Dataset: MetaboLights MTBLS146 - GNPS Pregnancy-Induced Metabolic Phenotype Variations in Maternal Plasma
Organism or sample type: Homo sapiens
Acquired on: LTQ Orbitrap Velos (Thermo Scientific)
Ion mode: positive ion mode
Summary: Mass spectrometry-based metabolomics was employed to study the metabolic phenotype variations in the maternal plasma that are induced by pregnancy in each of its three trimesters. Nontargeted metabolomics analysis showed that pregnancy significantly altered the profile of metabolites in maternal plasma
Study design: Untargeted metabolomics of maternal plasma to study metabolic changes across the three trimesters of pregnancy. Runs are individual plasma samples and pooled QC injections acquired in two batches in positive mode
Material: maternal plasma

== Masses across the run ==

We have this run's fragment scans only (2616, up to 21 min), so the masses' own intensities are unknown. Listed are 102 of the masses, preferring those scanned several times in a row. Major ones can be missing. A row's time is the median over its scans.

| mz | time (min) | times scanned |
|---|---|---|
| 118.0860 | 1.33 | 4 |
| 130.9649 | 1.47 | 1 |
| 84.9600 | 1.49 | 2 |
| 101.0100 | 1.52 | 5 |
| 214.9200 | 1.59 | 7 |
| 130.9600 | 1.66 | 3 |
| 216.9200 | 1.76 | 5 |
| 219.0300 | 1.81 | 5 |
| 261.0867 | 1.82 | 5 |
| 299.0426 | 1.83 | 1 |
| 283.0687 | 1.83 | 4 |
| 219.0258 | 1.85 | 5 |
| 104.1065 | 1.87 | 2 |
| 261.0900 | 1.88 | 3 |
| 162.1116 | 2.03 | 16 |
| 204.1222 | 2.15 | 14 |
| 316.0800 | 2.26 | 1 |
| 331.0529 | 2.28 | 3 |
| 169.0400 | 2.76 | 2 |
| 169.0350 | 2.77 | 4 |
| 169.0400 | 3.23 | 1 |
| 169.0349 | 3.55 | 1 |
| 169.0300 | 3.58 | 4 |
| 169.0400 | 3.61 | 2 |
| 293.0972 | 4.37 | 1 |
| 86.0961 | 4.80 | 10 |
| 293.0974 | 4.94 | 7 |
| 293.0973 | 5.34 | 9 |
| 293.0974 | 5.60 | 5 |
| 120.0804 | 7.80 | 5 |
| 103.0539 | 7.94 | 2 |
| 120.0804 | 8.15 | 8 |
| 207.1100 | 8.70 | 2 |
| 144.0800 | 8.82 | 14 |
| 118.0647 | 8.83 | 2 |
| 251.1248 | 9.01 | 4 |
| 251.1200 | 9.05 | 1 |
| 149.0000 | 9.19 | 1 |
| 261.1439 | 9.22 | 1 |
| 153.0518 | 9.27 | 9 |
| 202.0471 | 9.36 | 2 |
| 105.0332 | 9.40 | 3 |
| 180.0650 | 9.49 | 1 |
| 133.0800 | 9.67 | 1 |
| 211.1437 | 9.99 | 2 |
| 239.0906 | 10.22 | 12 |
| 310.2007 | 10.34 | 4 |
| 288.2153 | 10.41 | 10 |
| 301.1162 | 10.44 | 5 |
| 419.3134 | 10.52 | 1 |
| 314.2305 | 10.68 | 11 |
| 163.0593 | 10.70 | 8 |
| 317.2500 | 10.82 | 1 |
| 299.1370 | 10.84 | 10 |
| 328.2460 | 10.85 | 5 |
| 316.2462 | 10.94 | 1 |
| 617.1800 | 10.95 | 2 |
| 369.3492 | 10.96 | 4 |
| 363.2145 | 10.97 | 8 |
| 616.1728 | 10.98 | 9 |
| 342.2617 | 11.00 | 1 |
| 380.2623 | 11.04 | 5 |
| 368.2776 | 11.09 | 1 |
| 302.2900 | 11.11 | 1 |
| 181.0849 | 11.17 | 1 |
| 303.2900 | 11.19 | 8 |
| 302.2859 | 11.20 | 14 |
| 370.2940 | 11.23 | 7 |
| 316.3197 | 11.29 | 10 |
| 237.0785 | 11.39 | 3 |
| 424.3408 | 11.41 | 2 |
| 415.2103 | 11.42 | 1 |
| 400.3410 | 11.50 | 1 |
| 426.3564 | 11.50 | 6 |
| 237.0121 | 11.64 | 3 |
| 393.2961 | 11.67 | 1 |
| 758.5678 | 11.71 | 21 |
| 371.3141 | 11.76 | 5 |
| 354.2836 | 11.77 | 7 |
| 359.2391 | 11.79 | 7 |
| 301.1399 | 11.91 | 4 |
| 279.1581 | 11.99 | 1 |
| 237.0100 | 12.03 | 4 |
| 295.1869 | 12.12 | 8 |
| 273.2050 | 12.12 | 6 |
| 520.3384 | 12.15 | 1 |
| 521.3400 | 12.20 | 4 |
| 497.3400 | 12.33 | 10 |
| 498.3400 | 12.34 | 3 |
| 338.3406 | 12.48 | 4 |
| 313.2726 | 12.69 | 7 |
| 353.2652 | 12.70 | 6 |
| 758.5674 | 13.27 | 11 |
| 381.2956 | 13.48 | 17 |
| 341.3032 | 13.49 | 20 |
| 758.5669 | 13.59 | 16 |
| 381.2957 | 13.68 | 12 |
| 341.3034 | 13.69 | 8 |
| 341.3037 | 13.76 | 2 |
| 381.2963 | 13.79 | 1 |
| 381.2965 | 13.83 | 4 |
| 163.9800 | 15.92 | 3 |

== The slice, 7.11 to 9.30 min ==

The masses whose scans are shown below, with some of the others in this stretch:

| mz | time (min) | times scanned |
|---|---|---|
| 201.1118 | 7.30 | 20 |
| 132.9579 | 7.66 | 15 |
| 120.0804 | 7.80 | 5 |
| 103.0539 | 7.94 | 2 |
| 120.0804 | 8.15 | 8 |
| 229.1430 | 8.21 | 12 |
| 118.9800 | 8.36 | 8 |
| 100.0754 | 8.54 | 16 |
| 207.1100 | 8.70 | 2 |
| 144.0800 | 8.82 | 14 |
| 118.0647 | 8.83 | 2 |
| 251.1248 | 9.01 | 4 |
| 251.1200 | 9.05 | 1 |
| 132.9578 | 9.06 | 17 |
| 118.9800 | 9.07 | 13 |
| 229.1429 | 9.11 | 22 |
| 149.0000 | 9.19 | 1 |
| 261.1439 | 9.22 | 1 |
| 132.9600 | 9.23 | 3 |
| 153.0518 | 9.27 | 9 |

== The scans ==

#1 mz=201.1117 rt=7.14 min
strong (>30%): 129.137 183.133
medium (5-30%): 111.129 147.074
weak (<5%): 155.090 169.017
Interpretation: Tentative composition C10H17O4+. This scan alone may not settle the call. Much of the strong signal is not assigned to this ion.

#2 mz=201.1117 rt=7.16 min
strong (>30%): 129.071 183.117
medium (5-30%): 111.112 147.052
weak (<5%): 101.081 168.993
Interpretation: Tentative composition C10H17O4+. This scan alone may not settle the call. Much of the strong signal is not assigned to this ion.

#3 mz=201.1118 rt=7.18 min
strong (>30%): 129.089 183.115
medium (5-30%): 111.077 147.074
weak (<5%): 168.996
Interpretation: Tentative composition C10H17O4+. This scan alone may not settle the call. Much of the strong signal is not assigned to this ion.

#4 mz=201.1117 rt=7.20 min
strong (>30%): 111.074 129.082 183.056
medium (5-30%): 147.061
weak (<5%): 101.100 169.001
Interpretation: Tentative composition C10H17O4+. This scan alone may not settle the call. Much of the strong signal is not assigned to this ion.

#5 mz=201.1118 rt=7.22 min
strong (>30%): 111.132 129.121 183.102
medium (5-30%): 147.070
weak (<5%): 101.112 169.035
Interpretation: Tentative composition C10H17O4+. This scan alone may not settle the call. Much of the strong signal is not assigned to this ion.

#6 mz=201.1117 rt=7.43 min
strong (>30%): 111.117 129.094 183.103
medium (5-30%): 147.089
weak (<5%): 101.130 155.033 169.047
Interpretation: Tentative composition C10H17O4+. This scan alone may not settle the call.
Assigned peaks:
111.117 = C8H15+ (C2H2O4 lost)
183.103 = C10H15O3+ (H2O lost)

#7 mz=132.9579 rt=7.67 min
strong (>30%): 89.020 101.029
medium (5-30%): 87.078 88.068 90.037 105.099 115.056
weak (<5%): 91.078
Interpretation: Reads as inorganic or metal-containing ion. This scan alone may not settle the call.

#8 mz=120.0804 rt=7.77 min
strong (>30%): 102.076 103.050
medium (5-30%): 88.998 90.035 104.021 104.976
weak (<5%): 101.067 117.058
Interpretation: The ion is C8H10N+. This scan alone may not settle the call. Much of the strong signal is not assigned to this ion.

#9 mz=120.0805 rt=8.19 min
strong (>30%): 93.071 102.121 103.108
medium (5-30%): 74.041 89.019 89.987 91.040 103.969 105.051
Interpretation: Tentative composition C8H10N+. This scan alone may not settle the call. Much of the strong signal is not assigned to this ion.

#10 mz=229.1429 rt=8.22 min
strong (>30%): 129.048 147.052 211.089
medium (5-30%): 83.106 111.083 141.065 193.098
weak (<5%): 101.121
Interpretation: Tentative composition C12H21O4+. This scan alone may not settle the call. Much of the strong signal is not assigned to this ion.

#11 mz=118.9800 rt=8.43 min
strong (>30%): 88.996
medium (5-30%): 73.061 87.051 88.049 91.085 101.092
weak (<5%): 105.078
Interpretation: Reads as inorganic or metal-containing ion. This scan alone may not settle the call.

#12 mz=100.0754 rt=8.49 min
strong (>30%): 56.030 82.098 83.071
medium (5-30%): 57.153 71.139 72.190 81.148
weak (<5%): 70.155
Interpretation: Tentative composition C5H10NO+. Much of the strong signal is not assigned to this ion.

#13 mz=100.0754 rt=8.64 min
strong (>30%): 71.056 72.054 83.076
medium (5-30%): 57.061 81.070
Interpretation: Tentative composition C5H10NO+. This scan alone may not settle the call. Much of the strong signal is not assigned to this ion.

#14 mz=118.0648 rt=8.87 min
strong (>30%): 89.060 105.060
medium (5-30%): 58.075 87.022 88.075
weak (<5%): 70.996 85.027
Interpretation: Tentative composition C8H8N+. This scan alone may not settle the call. Much of the strong signal is not assigned to this ion.

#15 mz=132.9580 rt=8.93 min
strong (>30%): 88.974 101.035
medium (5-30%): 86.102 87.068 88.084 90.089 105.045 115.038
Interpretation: Reads as inorganic or metal-containing ion. This scan alone may not settle the call.

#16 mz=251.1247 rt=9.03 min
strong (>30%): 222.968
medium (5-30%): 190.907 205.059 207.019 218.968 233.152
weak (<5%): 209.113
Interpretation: Tentative composition C12H20NaO4+. This ion alone may not settle the call. Much of the strong signal is not assigned to this ion.

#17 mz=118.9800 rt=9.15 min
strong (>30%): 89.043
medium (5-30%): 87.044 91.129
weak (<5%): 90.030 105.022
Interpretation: Reads as inorganic or metal-containing ion. This scan alone may not settle the call.

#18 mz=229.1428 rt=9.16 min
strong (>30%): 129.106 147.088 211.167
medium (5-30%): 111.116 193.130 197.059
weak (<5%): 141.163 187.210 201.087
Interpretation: Tentative composition C12H21O4+. This scan alone may not settle the call. Much of the strong signal is not assigned to this ion.

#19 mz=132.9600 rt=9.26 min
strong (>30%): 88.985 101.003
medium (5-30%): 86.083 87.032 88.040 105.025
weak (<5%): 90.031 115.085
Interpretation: Reads as inorganic or metal-containing ion. This scan alone may not settle the call.

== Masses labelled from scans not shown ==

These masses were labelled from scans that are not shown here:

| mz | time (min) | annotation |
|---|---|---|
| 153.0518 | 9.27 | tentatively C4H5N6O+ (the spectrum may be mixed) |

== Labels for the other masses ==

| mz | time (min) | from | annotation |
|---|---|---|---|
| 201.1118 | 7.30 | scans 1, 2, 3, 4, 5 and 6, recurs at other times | tentatively C10H17O4+ (the spectrum may be mixed) (perhaps background, or a peak's tail) |
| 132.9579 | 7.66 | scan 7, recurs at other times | probably an inorganic or metal-containing ion (perhaps background, or a peak's tail) |
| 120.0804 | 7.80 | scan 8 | probably C8H10N+ (the spectrum may be mixed) |
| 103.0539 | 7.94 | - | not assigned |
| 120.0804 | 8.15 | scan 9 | tentatively C8H10N+ (the spectrum may be mixed) |
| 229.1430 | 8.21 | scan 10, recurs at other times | tentatively C12H21O4+ (the spectrum may be mixed) (perhaps background, or a peak's tail) |
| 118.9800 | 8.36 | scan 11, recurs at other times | probably an inorganic or metal-containing ion (perhaps background, or a peak's tail) |
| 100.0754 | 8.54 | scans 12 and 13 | tentatively C5H10NO+ (the spectrum may be mixed) |
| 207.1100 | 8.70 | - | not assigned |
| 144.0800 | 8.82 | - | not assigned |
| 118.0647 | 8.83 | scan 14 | tentatively C8H8N+ (the spectrum may be mixed) |
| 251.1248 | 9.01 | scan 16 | tentatively C12H20NaO4+ (the spectrum may be mixed) |
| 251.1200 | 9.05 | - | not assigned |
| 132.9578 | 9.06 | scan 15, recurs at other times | probably an inorganic or metal-containing ion (perhaps background, or a peak's tail) |
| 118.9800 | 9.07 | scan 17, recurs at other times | probably an inorganic or metal-containing ion (perhaps background, or a peak's tail) |
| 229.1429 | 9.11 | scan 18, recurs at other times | tentatively C12H21O4+ (the spectrum may be mixed) (perhaps background, or a peak's tail) |
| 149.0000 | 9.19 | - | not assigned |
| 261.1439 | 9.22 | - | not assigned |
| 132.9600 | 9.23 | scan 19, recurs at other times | probably an inorganic or metal-containing ion (perhaps background, or a peak's tail) |